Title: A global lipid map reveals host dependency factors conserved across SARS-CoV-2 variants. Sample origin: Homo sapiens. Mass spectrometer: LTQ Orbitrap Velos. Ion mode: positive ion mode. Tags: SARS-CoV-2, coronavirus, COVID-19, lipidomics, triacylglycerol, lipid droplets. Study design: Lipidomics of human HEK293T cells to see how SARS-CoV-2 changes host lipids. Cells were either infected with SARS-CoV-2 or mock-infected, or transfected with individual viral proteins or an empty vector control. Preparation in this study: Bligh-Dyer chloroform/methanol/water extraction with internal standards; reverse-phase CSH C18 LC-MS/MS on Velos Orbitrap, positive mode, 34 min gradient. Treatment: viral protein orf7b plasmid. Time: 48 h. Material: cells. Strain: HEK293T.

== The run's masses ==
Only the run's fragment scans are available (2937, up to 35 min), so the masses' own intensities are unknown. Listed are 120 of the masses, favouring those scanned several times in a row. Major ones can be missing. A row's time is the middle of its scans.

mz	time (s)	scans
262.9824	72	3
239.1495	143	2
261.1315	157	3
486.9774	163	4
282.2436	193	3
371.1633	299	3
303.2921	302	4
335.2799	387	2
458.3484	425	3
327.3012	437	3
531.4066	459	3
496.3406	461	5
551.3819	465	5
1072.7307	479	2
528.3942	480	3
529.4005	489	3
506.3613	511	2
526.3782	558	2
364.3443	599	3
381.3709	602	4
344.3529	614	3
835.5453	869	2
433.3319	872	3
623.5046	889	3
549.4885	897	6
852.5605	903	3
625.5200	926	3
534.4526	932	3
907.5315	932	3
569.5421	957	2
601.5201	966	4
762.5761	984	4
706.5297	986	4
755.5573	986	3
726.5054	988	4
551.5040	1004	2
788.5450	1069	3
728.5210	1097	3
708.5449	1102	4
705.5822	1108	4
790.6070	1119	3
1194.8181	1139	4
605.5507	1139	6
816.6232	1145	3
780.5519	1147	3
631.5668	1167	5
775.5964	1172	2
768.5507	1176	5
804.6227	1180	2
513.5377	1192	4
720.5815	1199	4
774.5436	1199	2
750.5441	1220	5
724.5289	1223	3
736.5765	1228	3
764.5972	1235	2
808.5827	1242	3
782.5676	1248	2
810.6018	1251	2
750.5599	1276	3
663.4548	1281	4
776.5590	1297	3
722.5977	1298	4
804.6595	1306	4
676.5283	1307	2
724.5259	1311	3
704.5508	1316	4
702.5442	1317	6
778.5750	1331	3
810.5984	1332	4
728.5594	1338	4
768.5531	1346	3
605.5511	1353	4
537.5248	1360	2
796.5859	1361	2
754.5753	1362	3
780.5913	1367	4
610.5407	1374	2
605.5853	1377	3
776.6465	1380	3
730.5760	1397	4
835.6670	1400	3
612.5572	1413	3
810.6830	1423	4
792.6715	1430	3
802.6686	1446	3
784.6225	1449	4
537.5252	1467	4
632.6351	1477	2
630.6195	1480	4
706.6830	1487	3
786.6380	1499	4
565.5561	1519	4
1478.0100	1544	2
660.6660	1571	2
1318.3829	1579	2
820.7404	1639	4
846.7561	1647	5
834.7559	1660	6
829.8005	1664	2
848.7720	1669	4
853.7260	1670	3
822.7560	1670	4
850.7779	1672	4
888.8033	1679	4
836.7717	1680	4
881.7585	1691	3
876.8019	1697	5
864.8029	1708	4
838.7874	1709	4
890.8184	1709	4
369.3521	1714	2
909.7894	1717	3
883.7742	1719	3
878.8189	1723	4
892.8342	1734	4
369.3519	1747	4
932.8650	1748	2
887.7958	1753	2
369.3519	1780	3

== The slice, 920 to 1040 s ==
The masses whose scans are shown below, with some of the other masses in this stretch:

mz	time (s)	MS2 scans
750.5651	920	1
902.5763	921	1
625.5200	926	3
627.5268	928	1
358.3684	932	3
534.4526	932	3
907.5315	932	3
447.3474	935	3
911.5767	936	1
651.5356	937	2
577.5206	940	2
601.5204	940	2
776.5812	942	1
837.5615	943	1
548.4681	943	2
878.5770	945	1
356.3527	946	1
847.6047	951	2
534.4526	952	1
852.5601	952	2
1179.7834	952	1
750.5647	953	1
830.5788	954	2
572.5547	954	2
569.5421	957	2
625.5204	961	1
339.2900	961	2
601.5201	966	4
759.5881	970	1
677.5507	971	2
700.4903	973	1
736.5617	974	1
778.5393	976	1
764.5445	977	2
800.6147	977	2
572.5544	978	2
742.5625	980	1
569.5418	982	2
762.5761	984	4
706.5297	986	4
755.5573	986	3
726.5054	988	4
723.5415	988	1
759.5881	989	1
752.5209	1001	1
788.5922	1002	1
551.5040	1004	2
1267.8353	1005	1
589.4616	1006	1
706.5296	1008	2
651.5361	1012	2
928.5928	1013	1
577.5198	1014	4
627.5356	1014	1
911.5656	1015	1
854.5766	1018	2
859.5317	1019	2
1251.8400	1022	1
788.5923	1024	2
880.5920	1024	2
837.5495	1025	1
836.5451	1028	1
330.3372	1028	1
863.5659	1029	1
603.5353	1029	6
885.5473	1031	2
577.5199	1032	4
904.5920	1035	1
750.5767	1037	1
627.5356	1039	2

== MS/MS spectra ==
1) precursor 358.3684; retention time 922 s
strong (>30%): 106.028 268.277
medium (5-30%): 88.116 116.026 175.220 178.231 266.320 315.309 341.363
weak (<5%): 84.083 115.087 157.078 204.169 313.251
The ion is C22H48NO2+.

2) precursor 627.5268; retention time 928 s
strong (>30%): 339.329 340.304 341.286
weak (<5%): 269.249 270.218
Ion formula probably C41H69O4+. What was isolated is the M+2 isotope of that ion.

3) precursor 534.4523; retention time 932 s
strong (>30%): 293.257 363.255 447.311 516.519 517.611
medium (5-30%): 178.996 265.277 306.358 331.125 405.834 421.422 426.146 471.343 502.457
Ion formula probably C33H60NO4+. Much of the strong signal is not assigned to this ion.

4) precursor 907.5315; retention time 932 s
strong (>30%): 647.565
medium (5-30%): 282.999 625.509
The ion is C47H81NaO13P+. A better scan would help confirm this.

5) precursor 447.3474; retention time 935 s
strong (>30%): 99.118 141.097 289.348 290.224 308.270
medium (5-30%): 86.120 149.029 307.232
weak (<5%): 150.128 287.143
Ion formula probably C28H47O4+. A better scan would help confirm this. Much of the strong signal is not assigned to this ion.

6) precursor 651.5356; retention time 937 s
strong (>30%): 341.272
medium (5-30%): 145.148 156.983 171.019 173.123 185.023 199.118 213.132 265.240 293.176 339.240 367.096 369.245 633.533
The ion is C43H71O4+. A better scan would help confirm this. Much of the strong signal is not assigned to this ion.

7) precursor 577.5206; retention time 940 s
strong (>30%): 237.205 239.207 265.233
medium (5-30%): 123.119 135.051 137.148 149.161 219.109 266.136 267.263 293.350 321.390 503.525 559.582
The ion is C37H69O4+. A better scan would help confirm this. Much of the strong signal is not assigned to this ion.

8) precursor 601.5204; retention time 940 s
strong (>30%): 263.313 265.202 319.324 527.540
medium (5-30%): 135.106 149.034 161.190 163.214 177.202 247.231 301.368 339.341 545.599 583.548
Ion formula probably C39H69O4+. A better scan would help confirm this. Much of the strong signal is not assigned to this ion.

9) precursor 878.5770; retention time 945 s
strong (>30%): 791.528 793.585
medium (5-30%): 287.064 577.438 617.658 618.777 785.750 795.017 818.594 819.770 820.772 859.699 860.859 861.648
Ion formula probably C45H85NO13P+. A better scan would help confirm this. (p = 0.71).
Peak formulas, by exact mass: 577.438 C35H62O4P+

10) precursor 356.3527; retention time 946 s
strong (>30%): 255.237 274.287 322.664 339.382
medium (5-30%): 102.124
The ion is C22H46NO2+. Much of the strong signal is not assigned to this ion.

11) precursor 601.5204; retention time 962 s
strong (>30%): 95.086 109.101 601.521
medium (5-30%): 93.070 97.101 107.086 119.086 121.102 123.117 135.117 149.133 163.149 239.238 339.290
Ion C39H69O4+, likely [M+H-H2O]+ of C39H70O5; structure open. (p = 0.96). Likely class: Glycerolipids.
Peak formulas, by exact mass: 93.070 C7H9+ | 95.086 C7H11+ | 97.101 C7H13+ | 107.086 C8H11+ | 109.101 C8H13+ | 119.086 C9H11+ | 121.102 C9H13+ | 123.117 C9H15+ | 135.117 C10H15+ | 149.133 C11H17+ | 163.149 C12H19+ | 239.238 C16H31O+ | 339.290 C21H39O3+ | 601.521 C39H69O4+ (precursor)

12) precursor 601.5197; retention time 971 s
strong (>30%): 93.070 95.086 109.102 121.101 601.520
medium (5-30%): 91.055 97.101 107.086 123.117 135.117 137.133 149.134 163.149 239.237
Ion C39H69O4+, likely [M+H-H2O]+ of C39H70O5; structure open. (p = 0.95).
Peak formulas, by exact mass: 91.055 C7H7+ | 93.070 C7H9+ | 95.086 C7H11+ | 97.101 C7H13+ | 107.086 C8H11+ | 109.102 C8H13+ | 121.101 C9H13+ | 123.117 C9H15+ | 135.117 C10H15+ | 137.133 C10H17+ | 149.134 C11H17+ | 163.149 C12H19+ | 239.237 C16H31O+ | 601.520 C39H69O4+ (precursor)

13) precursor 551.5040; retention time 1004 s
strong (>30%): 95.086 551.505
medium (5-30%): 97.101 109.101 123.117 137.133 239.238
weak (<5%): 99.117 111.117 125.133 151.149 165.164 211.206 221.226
The ion is C35H67O4+. (p = 1.00). Likely class: Glycerolipids.
Peak formulas, by exact mass: 95.086 C7H11+ | 97.101 C7H13+ | 99.117 C7H15+ | 109.101 C8H13+ | 111.117 C8H15+ | 123.117 C9H15+ | 125.133 C9H17+ | 137.133 C10H17+ | 151.149 C11H19+ | 165.164 C12H21+ | 221.226 C16H29+ | 239.238 C16H31O+ | 551.505 C35H67O4+ (precursor)

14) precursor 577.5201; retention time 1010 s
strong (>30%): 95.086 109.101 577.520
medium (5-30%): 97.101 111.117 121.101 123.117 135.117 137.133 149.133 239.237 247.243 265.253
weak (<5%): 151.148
The ion is C37H69O4+. (p = 1.00). Likely class: Glycerolipids.
Peak formulas, by exact mass: 95.086 C7H11+ | 97.101 C7H13+ | 109.101 C8H13+ | 111.117 C8H15+ | 121.101 C9H13+ | 123.117 C9H15+ | 135.117 C10H15+ | 137.133 C10H17+ | 149.133 C11H17+ | 151.148 C11H19+ | 239.237 C16H31O+ | 247.243 C18H31+ | 265.253 C18H33O+ | 577.520 C37H69O4+ (precursor)

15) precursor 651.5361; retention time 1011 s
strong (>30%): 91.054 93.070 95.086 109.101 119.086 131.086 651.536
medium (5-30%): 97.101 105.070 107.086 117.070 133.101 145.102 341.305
The ion is C43H71O4+. (p = 0.97). Likely class: Glycerolipids.
Peak formulas, by exact mass: 91.054 C7H7+ | 93.070 C7H9+ | 95.086 C7H11+ | 97.101 C7H13+ | 105.070 C8H9+ | 107.086 C8H11+ | 109.101 C8H13+ | 117.070 C9H9+ | 119.086 C9H11+ | 131.086 C10H11+ | 133.101 C10H13+ | 145.102 C11H13+ | 341.305 C21H41O3+ | 651.536 C43H71O4+ (precursor)

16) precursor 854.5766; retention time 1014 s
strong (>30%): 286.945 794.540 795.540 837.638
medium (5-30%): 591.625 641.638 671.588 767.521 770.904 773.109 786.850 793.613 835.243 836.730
Ion formula probably C43H85NO13P+. A better scan would help confirm this.

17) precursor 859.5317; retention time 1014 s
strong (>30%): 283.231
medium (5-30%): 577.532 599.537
Ion formula probably C43H81NaO13P+. A better scan would help confirm this. Much of the strong signal is not assigned to this ion.

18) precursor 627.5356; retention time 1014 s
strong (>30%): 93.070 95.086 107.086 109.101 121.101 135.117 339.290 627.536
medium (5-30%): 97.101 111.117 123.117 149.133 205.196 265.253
Ion C41H71O4+, likely [M+H-H2O]+ of C41H72O5; structure open. (p = 0.96).
Peak formulas, by exact mass: 93.070 C7H9+ | 95.086 C7H11+ | 97.101 C7H13+ | 107.086 C8H11+ | 109.101 C8H13+ | 111.117 C8H15+ | 121.101 C9H13+ | 123.117 C9H15+ | 135.117 C10H15+ | 149.133 C11H17+ | 205.196 C15H25+ | 265.253 C18H33O+ | 339.290 C21H39O3+ | 627.536 C41H71O4+ (precursor)

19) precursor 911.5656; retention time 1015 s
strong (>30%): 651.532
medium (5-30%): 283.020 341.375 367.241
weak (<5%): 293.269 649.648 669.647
Probably PI 40:6, C49H83O13P, as [M+H]+. A better scan would help confirm this. (p = 0.71).
Peak formulas, by exact mass: 367.241 C21H36O3P+ | 651.532 C36H76O7P+

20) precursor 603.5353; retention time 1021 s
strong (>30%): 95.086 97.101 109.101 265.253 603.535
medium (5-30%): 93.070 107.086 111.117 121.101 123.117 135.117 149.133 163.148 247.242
Ion C39H71O4+, likely [M+H-H2O]+ of C39H72O5; structure open. (p = 0.96). Likely class: Glycerolipids.
Peak formulas, by exact mass: 93.070 C7H9+ | 95.086 C7H11+ | 97.101 C7H13+ | 107.086 C8H11+ | 109.101 C8H13+ | 111.117 C8H15+ | 121.101 C9H13+ | 123.117 C9H15+ | 135.117 C10H15+ | 149.133 C11H17+ | 163.148 C12H19+ | 247.242 C18H31+ | 265.253 C18H33O+ | 603.535 C39H71O4+ (precursor)

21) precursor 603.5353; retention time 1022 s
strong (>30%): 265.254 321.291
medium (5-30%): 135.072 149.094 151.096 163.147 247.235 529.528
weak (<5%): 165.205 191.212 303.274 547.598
The ion is C39H71O4+. (p = 0.94).
Peak formulas, by exact mass: 151.096 C6H15O4+ | 265.254 C18H33O+

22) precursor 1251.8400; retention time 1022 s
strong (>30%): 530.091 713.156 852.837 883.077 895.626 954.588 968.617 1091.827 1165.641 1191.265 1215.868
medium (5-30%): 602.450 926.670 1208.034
Ion formula probably C63H112N12NaO12+. Another ion of the same compound would help confirm this.

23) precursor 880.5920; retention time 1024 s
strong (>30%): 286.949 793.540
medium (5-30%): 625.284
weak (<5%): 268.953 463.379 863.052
Ion formula probably C45H87NO13P+. A better scan would help confirm this.

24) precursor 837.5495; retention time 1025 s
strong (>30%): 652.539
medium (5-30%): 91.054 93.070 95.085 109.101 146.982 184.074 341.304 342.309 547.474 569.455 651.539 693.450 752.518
The ion is C46H79NO10P+. What was isolated is the M+1 isotope of that ion.

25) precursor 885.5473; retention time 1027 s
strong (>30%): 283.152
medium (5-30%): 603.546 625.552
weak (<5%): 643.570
Ion formula probably C45H83NaO13P+. (p = 0.63).
Peak formulas, by exact mass: 283.152 C13H24NaO5+

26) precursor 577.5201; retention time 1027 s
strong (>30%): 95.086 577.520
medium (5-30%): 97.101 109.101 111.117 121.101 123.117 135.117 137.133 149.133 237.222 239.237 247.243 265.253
The ion is C37H69O4+. (p = 1.00). Likely class: Glycerolipids.
Peak formulas, by exact mass: 95.086 C7H11+ | 97.101 C7H13+ | 109.101 C8H13+ | 111.117 C8H15+ | 121.101 C9H13+ | 123.117 C9H15+ | 135.117 C10H15+ | 137.133 C10H17+ | 149.133 C11H17+ | 237.222 C16H29O+ | 239.237 C16H31O+ | 247.243 C18H31+ | 265.253 C18H33O+ | 577.520 C37H69O4+ (precursor)

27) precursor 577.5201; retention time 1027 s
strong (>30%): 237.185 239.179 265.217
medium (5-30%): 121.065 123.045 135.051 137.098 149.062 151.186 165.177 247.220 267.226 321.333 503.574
The ion is C37H69O4+. (p = 0.97).
Peak formulas, by exact mass: 121.065 C8H9O+ | 123.045 C7H7O2+ | 237.185 C15H25O2+ | 239.179 C18H23+ | 265.217 C17H29O2+

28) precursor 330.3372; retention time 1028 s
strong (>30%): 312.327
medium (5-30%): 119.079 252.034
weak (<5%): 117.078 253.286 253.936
The ion is C20H44NO2+. (p = 0.98).
Peak formulas, by exact mass: 312.327 C20H42NO+ (H2O lost)

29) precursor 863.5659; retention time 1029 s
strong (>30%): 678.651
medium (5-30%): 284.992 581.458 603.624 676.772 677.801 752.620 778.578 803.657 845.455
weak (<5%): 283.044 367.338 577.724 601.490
Ion formula probably C45H84O13P+. Another ion of the same compound would help confirm this. Much of the strong signal is not assigned to this ion.

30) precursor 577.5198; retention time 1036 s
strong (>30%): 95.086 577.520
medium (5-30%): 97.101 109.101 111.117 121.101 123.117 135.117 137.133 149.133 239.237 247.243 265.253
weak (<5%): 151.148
The ion is C37H69O4+. (p = 1.00). Likely class: Glycerolipids.
Peak formulas, by exact mass: 95.086 C7H11+ | 97.101 C7H13+ | 109.101 C8H13+ | 111.117 C8H15+ | 121.101 C9H13+ | 123.117 C9H15+ | 135.117 C10H15+ | 137.133 C10H17+ | 149.133 C11H17+ | 151.148 C11H19+ | 239.237 C16H31O+ | 247.243 C18H31+ | 265.253 C18H33O+ | 577.520 C37H69O4+ (precursor)

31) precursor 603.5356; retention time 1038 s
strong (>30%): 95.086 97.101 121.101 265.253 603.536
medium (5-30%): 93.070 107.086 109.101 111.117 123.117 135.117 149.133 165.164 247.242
Ion C39H71O4+, likely [M+H-H2O]+ of C39H72O5; structure open. (p = 0.96).
Peak formulas, by exact mass: 93.070 C7H9+ | 95.086 C7H11+ | 97.101 C7H13+ | 107.086 C8H11+ | 109.101 C8H13+ | 111.117 C8H15+ | 121.101 C9H13+ | 123.117 C9H15+ | 135.117 C10H15+ | 149.133 C11H17+ | 165.164 C12H21+ | 247.242 C18H31+ | 265.253 C18H33O+ | 603.536 C39H71O4+ (precursor)

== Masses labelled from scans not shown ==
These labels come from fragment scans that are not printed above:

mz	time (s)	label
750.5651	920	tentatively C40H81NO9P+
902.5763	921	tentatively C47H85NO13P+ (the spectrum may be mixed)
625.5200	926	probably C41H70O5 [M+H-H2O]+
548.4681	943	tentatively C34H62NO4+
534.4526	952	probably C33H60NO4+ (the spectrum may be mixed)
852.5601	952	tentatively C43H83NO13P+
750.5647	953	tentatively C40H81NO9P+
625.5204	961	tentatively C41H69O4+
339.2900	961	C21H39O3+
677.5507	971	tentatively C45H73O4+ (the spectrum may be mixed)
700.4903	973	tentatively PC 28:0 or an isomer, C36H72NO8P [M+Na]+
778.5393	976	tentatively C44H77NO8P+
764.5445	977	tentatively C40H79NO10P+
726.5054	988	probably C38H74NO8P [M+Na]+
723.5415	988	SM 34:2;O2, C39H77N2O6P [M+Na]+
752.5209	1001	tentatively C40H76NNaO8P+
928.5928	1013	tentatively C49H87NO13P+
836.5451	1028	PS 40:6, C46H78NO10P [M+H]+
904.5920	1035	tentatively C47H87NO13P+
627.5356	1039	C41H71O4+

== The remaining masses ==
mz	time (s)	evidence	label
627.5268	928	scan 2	perhaps an isotope peak of C41H69O4+
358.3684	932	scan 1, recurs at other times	probably C22H48NO2+ (perhaps background, or a peak's tail)
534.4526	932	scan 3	tentatively C33H60NO4+ (the spectrum may be mixed)
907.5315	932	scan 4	probably C47H81NaO13P+
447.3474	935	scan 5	tentatively C28H47O4+ (the spectrum may be mixed)
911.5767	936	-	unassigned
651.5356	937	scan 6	probably C43H71O4+ (the spectrum may be mixed)
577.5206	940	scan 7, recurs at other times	probably C37H69O4+ (the spectrum may be mixed) (perhaps background, or a peak's tail)
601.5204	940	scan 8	tentatively C39H69O4+ (the spectrum may be mixed)
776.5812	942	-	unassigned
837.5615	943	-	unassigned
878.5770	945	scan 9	tentatively C45H85NO13P+
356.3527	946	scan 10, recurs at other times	probably C22H46NO2+ (the spectrum may be mixed) (perhaps background, or a peak's tail)
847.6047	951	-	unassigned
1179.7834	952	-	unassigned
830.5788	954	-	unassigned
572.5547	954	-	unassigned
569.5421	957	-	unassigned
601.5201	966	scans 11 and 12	probably C39H70O5 [M+H-H2O]+
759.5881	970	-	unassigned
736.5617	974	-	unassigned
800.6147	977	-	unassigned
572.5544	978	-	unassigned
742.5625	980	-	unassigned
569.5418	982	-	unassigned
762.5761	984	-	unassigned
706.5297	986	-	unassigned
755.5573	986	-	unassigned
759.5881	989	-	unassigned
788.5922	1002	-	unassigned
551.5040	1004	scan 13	C35H67O4+
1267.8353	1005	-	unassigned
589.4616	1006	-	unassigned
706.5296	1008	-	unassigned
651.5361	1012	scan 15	C43H71O4+
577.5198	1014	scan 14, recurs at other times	C37H69O4+ (perhaps background, or a peak's tail)
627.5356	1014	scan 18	probably C41H72O5 [M+H-H2O]+
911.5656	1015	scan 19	likely PI 40:6, C49H83O13P [M+H]+
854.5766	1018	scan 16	tentatively C43H85NO13P+
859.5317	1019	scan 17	tentatively C43H81NaO13P+ (the spectrum may be mixed)
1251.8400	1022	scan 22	tentatively C63H112N12NaO12+
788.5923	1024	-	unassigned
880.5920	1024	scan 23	tentatively C45H87NO13P+
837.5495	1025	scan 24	perhaps an isotope peak of C46H79NO10P+
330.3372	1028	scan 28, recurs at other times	C20H44NO2+ (perhaps background, or a peak's tail)
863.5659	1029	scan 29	tentatively C45H84O13P+ (the spectrum may be mixed)
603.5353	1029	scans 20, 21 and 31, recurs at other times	probably C39H72O5 [M+H-H2O]+ (perhaps background, or a peak's tail)
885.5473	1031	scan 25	tentatively C45H83NaO13P+
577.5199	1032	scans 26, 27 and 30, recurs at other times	C37H69O4+ (perhaps background, or a peak's tail)
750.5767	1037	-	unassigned